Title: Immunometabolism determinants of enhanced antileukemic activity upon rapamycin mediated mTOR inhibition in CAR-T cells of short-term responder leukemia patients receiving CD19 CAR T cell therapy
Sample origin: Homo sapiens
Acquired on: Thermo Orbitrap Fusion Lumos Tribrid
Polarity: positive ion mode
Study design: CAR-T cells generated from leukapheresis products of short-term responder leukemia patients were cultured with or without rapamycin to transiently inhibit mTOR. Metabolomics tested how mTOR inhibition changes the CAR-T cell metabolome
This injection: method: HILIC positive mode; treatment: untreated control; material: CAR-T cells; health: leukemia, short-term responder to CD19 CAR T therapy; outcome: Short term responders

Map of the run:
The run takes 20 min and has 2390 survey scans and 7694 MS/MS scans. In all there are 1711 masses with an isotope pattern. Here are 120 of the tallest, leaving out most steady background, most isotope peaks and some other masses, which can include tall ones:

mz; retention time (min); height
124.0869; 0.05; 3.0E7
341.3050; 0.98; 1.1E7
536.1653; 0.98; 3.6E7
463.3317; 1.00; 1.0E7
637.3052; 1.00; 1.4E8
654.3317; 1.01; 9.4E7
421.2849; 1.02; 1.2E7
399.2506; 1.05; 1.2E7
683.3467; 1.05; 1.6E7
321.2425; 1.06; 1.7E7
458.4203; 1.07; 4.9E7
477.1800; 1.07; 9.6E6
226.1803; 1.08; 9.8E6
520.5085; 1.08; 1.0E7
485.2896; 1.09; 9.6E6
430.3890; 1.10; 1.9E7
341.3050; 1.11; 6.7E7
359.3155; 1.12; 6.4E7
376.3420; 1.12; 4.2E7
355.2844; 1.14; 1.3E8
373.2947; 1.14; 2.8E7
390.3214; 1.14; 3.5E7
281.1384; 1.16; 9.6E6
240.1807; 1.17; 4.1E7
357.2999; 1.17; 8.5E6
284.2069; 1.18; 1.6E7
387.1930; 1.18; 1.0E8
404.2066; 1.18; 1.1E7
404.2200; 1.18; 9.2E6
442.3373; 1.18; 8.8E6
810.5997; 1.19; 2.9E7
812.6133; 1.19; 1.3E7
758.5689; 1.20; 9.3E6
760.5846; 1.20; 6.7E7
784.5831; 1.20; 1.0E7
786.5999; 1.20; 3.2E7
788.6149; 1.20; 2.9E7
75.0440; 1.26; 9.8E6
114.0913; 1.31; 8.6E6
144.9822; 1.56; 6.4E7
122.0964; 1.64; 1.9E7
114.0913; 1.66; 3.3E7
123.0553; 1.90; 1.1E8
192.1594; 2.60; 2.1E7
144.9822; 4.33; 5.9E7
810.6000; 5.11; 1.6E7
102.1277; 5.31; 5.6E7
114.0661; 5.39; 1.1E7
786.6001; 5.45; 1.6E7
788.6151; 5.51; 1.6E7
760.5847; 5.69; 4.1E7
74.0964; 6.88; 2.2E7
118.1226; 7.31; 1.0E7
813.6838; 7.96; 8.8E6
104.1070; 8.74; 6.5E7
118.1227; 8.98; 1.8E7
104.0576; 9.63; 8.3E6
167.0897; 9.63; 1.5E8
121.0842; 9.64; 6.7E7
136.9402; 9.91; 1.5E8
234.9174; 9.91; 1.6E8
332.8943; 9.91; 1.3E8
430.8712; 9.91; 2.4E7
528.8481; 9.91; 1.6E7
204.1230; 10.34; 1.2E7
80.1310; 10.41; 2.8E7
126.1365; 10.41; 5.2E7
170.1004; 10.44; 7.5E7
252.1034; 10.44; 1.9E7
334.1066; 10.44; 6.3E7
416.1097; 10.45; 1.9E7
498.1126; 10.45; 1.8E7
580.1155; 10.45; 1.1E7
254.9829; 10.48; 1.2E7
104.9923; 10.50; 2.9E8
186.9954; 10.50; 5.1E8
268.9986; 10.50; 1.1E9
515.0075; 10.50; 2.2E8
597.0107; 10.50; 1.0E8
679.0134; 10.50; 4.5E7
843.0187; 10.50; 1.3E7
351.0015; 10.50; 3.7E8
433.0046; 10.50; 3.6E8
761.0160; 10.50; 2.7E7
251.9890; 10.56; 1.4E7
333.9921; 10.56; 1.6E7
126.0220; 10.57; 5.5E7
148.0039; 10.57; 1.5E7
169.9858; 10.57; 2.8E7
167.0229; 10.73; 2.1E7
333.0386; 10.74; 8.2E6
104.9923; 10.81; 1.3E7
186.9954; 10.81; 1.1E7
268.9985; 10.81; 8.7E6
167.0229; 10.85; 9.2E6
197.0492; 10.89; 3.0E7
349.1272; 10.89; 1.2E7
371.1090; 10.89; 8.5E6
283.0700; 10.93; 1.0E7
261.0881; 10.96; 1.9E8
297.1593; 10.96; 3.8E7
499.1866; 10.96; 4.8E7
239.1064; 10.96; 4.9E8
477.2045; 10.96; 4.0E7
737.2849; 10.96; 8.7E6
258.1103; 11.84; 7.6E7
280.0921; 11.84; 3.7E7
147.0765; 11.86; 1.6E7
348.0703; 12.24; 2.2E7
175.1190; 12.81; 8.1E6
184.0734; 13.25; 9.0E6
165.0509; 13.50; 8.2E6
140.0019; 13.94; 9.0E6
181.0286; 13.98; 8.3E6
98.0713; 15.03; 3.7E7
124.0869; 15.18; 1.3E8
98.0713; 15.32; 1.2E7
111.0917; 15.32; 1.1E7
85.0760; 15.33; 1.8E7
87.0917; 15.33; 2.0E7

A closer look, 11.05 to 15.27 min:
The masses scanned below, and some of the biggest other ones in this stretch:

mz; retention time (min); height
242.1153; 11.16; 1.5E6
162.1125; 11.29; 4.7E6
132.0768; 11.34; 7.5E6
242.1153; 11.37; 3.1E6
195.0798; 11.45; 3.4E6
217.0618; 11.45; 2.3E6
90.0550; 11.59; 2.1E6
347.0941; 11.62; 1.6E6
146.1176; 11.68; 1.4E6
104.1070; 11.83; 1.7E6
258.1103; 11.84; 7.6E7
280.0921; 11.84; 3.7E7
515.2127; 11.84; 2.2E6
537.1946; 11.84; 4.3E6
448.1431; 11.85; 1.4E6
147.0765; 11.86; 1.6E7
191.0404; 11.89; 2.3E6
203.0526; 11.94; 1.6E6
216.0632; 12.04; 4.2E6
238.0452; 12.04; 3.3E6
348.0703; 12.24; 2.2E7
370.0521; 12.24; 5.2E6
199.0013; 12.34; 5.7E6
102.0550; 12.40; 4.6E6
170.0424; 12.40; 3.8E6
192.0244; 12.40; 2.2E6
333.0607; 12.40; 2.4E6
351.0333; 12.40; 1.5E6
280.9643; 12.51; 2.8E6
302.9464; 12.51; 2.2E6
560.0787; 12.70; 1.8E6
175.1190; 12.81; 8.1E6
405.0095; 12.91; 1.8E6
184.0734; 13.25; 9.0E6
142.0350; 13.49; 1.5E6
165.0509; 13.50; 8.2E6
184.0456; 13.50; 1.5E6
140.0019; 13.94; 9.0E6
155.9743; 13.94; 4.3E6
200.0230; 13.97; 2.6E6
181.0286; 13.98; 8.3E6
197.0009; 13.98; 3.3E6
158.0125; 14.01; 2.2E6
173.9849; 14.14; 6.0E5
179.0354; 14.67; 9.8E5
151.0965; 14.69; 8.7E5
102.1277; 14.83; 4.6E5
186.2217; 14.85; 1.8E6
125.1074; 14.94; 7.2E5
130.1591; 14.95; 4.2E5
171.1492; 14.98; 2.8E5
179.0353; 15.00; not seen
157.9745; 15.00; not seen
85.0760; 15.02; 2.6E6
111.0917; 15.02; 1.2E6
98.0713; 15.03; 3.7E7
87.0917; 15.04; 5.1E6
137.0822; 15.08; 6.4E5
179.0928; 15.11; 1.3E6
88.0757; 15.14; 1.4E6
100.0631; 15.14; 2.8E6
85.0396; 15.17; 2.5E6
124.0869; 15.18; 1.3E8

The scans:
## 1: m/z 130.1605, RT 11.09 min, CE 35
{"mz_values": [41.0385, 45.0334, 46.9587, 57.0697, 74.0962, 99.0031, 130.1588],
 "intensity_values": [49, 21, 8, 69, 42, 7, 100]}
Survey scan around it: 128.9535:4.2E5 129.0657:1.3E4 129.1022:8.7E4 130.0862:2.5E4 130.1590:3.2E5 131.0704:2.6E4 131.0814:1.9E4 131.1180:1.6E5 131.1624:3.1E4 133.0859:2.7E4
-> The ion is C8H20N+. Estimated probability 0.92.
Peaks:
  41.0385 = C3H5+
  57.0697 = C4H9+
  74.0962 = C4H12N+
  130.1588 = C8H20N+ precursor

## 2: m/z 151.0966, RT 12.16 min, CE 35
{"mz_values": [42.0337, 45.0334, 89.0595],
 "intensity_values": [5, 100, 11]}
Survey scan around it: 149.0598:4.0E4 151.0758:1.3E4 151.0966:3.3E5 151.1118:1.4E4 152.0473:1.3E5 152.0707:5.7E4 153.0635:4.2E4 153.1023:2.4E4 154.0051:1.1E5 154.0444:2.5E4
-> [M+H]+ of C6H14O4, probably Triethylene glycol, OCCOCCOCCO. Estimated probability 0.77. Class: Organooxygen compounds.
Peaks:
  45.0334 = C2H5O+
  89.0595 = C4H9O2+ (*CCOCCO)
Chance of each structure for C6H14O4 [M+H]+:
  77% Triethylene glycol, OCCOCCOCCO
  23% other

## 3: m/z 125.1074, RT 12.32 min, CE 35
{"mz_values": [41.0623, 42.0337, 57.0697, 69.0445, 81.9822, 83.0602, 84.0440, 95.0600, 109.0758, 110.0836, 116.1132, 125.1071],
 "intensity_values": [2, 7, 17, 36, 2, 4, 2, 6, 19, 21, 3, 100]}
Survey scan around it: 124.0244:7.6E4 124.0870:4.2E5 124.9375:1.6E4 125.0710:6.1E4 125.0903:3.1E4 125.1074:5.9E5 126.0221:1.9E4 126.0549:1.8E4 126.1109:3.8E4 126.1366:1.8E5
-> The ion is C7H13N2+. Estimated probability 1.00.
Peaks:
  42.0337 = C2H4N+
  57.0697 = C4H9+
  69.0445 = C3H5N2+
  83.0602 = C4H7N2+
  95.0600 = C5H7N2+
  109.0758 = C6H9N2+
  125.1071 = C7H13N2+ precursor

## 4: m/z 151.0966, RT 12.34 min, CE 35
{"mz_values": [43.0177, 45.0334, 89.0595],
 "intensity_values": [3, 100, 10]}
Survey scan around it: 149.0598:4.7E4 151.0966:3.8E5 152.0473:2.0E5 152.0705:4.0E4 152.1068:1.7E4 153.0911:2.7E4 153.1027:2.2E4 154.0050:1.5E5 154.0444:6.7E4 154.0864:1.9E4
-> [M+H]+ of C6H14O4, probably Triethylene glycol, OCCOCCOCCO. Estimated probability 0.77. Class: Organooxygen compounds.
Peaks:
  45.0334 = C2H5O+
  89.0595 = C4H9O2+ (*CCOCCO)
Chance of each structure for C6H14O4 [M+H]+:
  77% Triethylene glycol, OCCOCCOCCO
  23% other

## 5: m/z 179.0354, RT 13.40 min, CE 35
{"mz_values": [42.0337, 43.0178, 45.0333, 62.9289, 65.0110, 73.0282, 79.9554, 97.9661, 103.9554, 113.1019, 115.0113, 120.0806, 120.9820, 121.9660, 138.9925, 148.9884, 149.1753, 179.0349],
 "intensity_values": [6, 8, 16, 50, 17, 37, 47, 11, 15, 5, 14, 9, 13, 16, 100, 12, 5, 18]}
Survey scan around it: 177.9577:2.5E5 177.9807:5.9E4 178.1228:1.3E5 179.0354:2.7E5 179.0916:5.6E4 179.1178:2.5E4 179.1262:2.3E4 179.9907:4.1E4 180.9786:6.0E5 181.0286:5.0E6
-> Fragments with one fitting formula: 73.0282 C3H5O2+, 45.0333 C2H5O+, 43.0178 C2H3O+.

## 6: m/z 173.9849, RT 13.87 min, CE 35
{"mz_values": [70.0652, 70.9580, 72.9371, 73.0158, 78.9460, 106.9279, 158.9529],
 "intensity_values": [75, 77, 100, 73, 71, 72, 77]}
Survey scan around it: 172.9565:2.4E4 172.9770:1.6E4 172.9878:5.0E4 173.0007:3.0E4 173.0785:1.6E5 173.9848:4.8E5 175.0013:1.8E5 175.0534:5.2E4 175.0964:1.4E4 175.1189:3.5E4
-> Likely inorganic or metal-containing ion. Estimated probability 0.65.

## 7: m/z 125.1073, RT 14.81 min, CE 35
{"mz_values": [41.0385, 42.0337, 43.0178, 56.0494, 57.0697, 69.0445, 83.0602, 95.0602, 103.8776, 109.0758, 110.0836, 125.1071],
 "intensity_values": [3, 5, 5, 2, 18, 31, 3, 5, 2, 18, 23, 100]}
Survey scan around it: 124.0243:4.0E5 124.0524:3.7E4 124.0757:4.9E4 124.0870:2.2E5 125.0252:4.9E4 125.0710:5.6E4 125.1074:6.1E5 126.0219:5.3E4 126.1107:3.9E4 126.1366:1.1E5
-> The ion is C7H13N2+. Estimated probability 1.00. Class: Azoles.
Peaks:
  41.0385 = C3H5+
  42.0337 = C2H4N+
  56.0494 = C3H6N+
  57.0697 = C4H9+
  69.0445 = C3H5N2+
  83.0602 = C4H7N2+
  95.0602 = C5H7N2+
  109.0758 = C6H9N2+
  125.1071 = C7H13N2+ precursor

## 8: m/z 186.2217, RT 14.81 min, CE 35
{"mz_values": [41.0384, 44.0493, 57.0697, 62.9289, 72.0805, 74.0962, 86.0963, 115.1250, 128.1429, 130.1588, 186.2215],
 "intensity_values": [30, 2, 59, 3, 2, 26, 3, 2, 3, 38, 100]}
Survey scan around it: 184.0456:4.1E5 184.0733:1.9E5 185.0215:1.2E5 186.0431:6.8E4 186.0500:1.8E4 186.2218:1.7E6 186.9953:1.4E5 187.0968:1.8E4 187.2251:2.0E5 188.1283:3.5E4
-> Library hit: Tributylamine; C12H27N; [M+H]+; CCCCN(CCCC)CCCC.
Peaks:
  57.0697 = C4H9+ (*CCCC)
  72.0805 = C4H10N+
  74.0962 = C4H12N+
  86.0963 = C5H12N+
  128.1429 = C8H18N+ (*N(CCCC)CCCC)
  130.1588 = C8H20N+ (*N(CCCC)CCCC)
  186.2215 = C12H28N+ precursor

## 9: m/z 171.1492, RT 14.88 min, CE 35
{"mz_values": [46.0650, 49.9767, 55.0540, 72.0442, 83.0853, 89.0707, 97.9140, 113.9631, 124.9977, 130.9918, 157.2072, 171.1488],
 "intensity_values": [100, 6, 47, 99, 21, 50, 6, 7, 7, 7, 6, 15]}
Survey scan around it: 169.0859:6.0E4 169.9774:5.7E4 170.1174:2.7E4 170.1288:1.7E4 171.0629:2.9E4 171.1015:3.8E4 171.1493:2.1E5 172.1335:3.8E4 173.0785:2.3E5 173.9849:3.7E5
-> [M+H]+ of C9H18N2O: 3-Cyclohexyl-1,1-dimethylurea, CN(C)C(=O)NC1CCCCC1, or an isomer much like it. Estimated probability 0.96. Class: Organic carbonic acids and derivatives.
Peaks:
  46.0650 = C2H8N+
  55.0540 = C4H7+
  72.0442 = C3H6NO+
  83.0853 = C6H11+
  89.0707 = C3H9N2O+
  171.1488 = C9H19N2O+ precursor
Chance of each structure for C9H18N2O [M+H]+:
  46% 3-Cyclohexyl-1,1-dimethylurea, CN(C)C(=O)NC1CCCCC1
  54% other

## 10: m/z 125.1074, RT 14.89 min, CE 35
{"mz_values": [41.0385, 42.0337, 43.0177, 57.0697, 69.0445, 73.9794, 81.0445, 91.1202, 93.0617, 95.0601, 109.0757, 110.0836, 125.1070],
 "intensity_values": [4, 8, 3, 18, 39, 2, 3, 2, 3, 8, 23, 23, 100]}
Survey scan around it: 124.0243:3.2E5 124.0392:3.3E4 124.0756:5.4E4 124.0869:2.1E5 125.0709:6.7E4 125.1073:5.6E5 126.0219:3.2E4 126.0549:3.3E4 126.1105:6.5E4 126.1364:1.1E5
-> The ion is C7H13N2+. Estimated probability 1.00. Class: Azoles.
Peaks:
  41.0385 = C3H5+
  42.0337 = C2H4N+
  57.0697 = C4H9+
  69.0445 = C3H5N2+
  81.0445 = C4H5N2+
  95.0601 = C5H7N2+
  109.0757 = C6H9N2+
  125.1070 = C7H13N2+ precursor

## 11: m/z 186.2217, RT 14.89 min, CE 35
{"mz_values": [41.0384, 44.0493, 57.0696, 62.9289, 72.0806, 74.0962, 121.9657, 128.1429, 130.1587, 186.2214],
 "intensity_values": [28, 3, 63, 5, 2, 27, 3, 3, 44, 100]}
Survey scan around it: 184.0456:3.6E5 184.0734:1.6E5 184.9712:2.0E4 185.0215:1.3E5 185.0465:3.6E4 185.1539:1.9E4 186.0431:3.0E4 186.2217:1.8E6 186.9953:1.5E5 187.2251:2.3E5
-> The ion is C12H28N+. Estimated probability 1.00. Class: Organonitrogen compounds.
Peaks:
  41.0384 = C3H5+
  44.0493 = C2H6N+
  57.0696 = C4H9+
  74.0962 = C4H12N+
  128.1429 = C8H18N+
  130.1587 = C8H20N+
  186.2214 = C12H28N+ precursor

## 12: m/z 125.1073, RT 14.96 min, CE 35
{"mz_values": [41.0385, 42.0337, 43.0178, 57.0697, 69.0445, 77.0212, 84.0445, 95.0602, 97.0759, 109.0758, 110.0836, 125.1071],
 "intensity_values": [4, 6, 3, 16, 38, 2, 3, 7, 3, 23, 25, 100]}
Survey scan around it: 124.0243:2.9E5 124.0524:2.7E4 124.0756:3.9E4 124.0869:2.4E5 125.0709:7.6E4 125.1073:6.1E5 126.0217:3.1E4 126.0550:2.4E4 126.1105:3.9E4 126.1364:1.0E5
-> The ion is C7H13N2+. Estimated probability 1.00. Class: Azoles.
Peaks:
  41.0385 = C3H5+
  42.0337 = C2H4N+
  57.0697 = C4H9+
  69.0445 = C3H5N2+
  95.0602 = C5H7N2+
  97.0759 = C5H9N2+
  109.0758 = C6H9N2+
  125.1071 = C7H13N2+ precursor

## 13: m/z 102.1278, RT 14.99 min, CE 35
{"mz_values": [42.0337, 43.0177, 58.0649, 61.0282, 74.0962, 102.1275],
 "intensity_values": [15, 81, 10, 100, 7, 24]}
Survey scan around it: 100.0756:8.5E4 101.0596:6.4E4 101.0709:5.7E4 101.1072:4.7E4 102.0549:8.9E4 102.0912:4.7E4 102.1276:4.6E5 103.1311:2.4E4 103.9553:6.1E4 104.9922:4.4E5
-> The ion is C6H16N+. Much of the strong signal is not assigned to this ion.

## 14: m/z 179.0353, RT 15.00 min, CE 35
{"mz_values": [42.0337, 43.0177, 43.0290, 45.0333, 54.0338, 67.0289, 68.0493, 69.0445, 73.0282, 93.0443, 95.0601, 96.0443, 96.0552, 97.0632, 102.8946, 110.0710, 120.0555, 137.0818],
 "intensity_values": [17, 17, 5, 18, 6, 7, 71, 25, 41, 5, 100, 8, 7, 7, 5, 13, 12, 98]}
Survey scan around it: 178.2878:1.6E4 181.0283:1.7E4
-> Fragments with one fitting formula: 93.0443 C5H5N2+, 73.0282 C3H5O2+, 67.0289 C3H3N2+, 45.0333 C2H5O+, 43.0177 C2H3O+.

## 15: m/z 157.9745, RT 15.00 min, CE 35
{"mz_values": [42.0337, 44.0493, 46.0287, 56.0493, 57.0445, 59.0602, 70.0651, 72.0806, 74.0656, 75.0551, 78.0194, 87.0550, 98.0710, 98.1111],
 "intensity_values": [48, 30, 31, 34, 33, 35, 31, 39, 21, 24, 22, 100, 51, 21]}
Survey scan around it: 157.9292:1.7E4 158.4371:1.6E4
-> No confident match or formula.

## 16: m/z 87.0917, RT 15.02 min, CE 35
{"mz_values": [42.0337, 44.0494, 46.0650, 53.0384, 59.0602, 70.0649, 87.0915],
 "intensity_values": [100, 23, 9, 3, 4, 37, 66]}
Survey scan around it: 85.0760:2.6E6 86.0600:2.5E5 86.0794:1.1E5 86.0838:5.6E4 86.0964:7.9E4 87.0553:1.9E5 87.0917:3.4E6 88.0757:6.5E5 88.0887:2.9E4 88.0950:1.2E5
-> The ion is C4H11N2+. Estimated probability 1.00.
Peaks:
  42.0337 = C2H4N+
  44.0494 = C2H6N+
  46.0650 = C2H8N+
  70.0649 = C4H8N+
  87.0915 = C4H11N2+ precursor

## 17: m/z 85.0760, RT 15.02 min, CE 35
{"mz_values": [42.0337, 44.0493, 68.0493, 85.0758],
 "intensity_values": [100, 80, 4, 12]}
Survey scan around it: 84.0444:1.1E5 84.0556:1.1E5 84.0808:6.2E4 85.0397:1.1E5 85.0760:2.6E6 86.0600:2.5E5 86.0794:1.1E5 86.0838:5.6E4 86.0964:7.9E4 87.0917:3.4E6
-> The ion is C4H9N2+. Estimated probability 0.99.
Peaks:
  42.0337 = C2H4N+
  44.0493 = C2H6N+
  68.0493 = C4H6N+
  85.0758 = C4H9N2+ precursor

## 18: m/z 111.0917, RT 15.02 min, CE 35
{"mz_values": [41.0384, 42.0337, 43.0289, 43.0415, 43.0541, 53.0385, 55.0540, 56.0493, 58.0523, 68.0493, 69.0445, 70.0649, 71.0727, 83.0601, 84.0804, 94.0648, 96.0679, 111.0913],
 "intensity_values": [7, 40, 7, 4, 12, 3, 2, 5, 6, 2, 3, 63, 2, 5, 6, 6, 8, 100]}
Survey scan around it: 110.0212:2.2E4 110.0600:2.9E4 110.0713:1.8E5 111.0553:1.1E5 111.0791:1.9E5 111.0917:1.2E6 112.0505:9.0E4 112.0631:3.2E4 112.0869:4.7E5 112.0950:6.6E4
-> The ion is C6H11N2+. Estimated probability 1.00.
Peaks:
  41.0384 = C3H5+
  42.0337 = C2H4N+
  43.0541 = C3H7+
  53.0385 = C4H5+
  56.0493 = C3H6N+
  69.0445 = C3H5N2+
  70.0649 = C4H8N+
  83.0601 = C4H7N2+
  84.0804 = C5H10N+
  94.0648 = C6H8N+
  111.0913 = C6H11N2+ precursor

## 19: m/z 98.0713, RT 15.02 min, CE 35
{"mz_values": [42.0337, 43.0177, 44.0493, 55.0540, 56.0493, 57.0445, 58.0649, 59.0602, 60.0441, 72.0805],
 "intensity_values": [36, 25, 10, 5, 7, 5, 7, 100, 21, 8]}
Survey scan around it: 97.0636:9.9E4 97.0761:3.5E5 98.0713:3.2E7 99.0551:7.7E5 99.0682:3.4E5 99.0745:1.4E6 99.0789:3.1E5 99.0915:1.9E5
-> Ion formula probably C4H8N3+. Estimated probability 0.76.
Peaks:
  42.0337 = C2H4N+
  44.0493 = C2H6N+
  56.0493 = C3H6N+
  57.0445 = C2H5N2+
  58.0649 = C3H8N+
  59.0602 = C2H7N2+

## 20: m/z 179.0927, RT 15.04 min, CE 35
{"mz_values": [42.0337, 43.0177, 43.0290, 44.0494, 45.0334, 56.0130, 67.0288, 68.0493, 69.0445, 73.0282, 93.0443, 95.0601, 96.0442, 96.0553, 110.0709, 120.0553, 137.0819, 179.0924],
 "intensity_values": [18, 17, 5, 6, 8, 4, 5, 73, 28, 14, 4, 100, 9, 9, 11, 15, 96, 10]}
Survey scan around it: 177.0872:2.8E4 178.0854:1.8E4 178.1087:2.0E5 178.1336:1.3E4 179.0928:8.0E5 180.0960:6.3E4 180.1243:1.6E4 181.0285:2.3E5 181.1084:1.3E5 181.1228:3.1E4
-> C8H11N4O+; most likely C8H10N4O as [M+H]+. No structure assigned. Estimated probability 0.86.
Peaks:
  42.0337 = C2H4N+
  43.0177 = C2H3O+
  44.0494 = C2H6N+
  45.0334 = C2H5O+
  56.0130 = C2H2NO+
  67.0288 = C3H3N2+
  68.0493 = C4H6N+
  69.0445 = C3H5N2+
  93.0443 = C5H5N2+
  95.0601 = C5H7N2+
  96.0442 = C5H6NO+
  96.0553 = C4H6N3+
  110.0709 = C5H8N3+
  120.0553 = C6H6N3+
  137.0819 = C6H9N4+
  179.0924 = C8H11N4O+ precursor

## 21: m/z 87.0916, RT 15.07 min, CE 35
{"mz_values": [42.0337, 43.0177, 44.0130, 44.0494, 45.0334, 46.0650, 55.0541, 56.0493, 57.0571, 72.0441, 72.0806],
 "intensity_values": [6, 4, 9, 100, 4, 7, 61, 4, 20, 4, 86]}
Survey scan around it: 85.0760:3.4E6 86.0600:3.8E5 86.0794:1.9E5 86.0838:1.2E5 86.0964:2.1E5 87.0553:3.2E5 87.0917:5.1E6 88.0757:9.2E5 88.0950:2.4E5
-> The ion is C4H11N2+.

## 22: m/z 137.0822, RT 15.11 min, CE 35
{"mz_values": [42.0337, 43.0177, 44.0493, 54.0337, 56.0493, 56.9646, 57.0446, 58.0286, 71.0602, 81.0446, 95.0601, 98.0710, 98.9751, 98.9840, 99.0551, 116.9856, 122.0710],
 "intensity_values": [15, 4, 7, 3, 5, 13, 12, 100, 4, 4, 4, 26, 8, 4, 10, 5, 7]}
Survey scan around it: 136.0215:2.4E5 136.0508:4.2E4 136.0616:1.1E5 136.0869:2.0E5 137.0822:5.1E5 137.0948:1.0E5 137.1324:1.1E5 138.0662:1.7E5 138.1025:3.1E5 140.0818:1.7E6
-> Comes out with scan 20, whose fragments include this mass, so it may be a piece formed before the scan. From this scan alone: Ion formula probably C6H9N4+.

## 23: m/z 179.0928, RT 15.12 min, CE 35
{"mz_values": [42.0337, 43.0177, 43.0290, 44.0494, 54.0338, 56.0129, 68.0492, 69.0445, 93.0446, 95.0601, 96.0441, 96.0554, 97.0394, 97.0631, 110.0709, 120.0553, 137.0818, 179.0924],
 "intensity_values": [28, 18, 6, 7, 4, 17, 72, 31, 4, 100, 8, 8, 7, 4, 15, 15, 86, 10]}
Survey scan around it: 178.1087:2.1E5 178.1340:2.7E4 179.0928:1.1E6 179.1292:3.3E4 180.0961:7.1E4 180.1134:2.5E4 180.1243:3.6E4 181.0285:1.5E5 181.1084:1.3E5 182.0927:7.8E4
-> C8H11N4O+; most likely C8H10N4O as [M+H]+. No structure assigned. Estimated probability 0.85.
Peaks:
  42.0337 = C2H4N+
  43.0177 = C2H3O+
  44.0494 = C2H6N+
  54.0338 = C3H4N+
  56.0129 = C2H2NO+
  68.0492 = C4H6N+
  69.0445 = C3H5N2+
  93.0446 = C5H5N2+
  95.0601 = C5H7N2+
  96.0441 = C5H6NO+
  96.0554 = C4H6N3+
  97.0394 = C4H5N2O+
  110.0709 = C5H8N3+
  120.0553 = C6H6N3+
  137.0818 = C6H9N4+
  179.0924 = C8H11N4O+ precursor

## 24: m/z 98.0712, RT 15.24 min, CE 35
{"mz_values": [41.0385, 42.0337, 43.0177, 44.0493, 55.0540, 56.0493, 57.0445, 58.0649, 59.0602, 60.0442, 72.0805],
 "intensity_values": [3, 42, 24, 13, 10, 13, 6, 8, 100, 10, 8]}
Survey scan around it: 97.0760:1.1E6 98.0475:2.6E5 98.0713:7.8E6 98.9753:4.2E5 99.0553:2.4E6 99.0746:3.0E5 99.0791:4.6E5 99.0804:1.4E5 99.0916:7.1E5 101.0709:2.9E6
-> Ion formula probably C4H8N3+. Estimated probability 0.76.
Peaks:
  42.0337 = C2H4N+
  44.0493 = C2H6N+
  56.0493 = C3H6N+
  57.0445 = C2H5N2+
  58.0649 = C3H8N+
  59.0602 = C2H7N2+

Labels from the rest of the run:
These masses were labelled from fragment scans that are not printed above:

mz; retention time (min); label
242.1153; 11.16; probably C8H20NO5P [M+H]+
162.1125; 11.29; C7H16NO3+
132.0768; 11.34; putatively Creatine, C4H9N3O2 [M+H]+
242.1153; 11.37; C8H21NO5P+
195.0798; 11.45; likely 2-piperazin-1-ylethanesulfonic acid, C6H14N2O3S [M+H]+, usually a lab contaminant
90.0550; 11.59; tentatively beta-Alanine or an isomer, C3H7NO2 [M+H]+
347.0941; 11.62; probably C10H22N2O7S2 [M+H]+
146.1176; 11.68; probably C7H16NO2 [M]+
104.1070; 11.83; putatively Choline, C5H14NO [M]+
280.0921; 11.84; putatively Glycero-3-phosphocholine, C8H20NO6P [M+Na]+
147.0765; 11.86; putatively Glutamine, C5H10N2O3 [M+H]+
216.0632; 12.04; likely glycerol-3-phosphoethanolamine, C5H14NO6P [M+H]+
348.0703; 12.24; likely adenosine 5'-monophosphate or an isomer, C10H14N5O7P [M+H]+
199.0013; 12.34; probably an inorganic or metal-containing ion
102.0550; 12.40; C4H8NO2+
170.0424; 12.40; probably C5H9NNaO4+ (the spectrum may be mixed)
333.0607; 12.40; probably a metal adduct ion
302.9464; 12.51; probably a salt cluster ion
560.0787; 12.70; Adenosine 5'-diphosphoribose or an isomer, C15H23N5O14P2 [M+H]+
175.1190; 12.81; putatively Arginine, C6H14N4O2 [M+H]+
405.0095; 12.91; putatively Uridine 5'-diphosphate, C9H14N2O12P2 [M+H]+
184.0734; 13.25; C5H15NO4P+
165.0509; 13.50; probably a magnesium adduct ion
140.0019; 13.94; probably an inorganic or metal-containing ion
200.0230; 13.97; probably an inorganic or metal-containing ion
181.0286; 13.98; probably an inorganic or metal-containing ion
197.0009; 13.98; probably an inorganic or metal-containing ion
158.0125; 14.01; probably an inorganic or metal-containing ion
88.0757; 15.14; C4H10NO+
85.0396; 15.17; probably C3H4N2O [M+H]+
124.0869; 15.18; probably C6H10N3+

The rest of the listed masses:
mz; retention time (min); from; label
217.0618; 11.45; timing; probably [M+Na]+ of the molecule that gives 195.0798 (likely 2-piperazin-1-ylethanesulfonic acid), usually a lab contaminant
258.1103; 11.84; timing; probably [M+H]+ of the molecule that gives 280.0921 (putatively Glycero-3-phosphocholine)
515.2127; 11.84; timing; probably [2M+H]+ of the molecule that gives 280.0921 (putatively Glycero-3-phosphocholine)
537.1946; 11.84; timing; probably [2M+Na]+ of the molecule that gives 280.0921 (putatively Glycero-3-phosphocholine)
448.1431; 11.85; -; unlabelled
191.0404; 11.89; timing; probably [M+2Na-H]+ of the molecule that gives 147.0765 (putatively Glutamine)
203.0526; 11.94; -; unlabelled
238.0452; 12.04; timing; probably [M+Na]+ of the molecule that gives 216.0632 (likely glycerol-3-phosphoethanolamine)
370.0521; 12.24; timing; probably [M+Na]+ of the molecule that gives 348.0703 (likely adenosine 5'-monophosphate or an isomer)
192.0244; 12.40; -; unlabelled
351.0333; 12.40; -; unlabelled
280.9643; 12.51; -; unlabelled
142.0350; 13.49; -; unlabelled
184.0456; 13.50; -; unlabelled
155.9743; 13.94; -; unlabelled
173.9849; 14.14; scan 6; probably an inorganic or metal-containing ion
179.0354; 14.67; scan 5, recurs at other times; unlabelled (perhaps background, or a peak's tail)
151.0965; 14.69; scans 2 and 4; likely Triethylene glycol, C6H14O4 [M+H]+, usually a lab contaminant
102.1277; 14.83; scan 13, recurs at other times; probably C6H16N+ (the spectrum may be mixed) (perhaps background, or a peak's tail)
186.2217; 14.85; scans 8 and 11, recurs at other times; putatively Tributylamine, C12H27N [M+H]+, usually a lab contaminant (perhaps background, or a peak's tail)
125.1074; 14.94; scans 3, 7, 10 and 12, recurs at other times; C7H13N2+ (perhaps background, or a peak's tail)
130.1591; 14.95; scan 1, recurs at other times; C8H20N+ (perhaps background, or a peak's tail)
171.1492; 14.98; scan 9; 3-Cyclohexyl-1,1-dimethylurea or an isomer, C9H18N2O [M+H]+
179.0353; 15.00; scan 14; unlabelled
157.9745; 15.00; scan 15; unlabelled
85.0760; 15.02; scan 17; C4H9N2+
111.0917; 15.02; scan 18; C6H11N2+
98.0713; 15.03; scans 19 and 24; tentatively C4H8N3+
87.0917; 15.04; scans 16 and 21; C4H11N2+
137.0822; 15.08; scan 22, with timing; C6H9N4+, probably an in-source fragment of the molecule that gives 179.0928 (C8H10N4O)
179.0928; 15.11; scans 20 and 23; probably C8H10N4O [M+H]+
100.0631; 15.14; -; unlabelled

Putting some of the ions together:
- At 11.45 min, 2 masses probably come from one molecule, likely 2-piperazin-1-ylethanesulfonic acid (C6H14N2O3S), usually a lab contaminant: 195.0798 [M+H]+ and 217.0618 [M+Na]+.
- At 11.84 min, 4 masses probably come from one molecule, putatively Glycero-3-phosphocholine (C8H20NO6P): 280.0921 [M+Na]+, 258.1103 [M+H]+, 515.2127 [2M+H]+ and 537.1946 [2M+Na]+.
- At 11.86 min, 2 masses probably come from one molecule, putatively Glutamine (C5H10N2O3): 147.0765 [M+H]+ and 191.0404 [M+2Na-H]+.
- At 12.04 min, 2 masses probably come from one molecule, likely glycerol-3-phosphoethanolamine (C5H14NO6P): 216.0632 [M+H]+ and 238.0452 [M+Na]+.
- At 12.24 min, 2 masses probably come from one molecule, likely adenosine 5'-monophosphate or an isomer (C10H14N5O7P): 348.0703 [M+H]+ and 370.0521 [M+Na]+.
- At 15.11 min, 2 masses probably come from one molecule, C8H10N4O: 179.0928 [M+H]+ and 137.0822 fragment.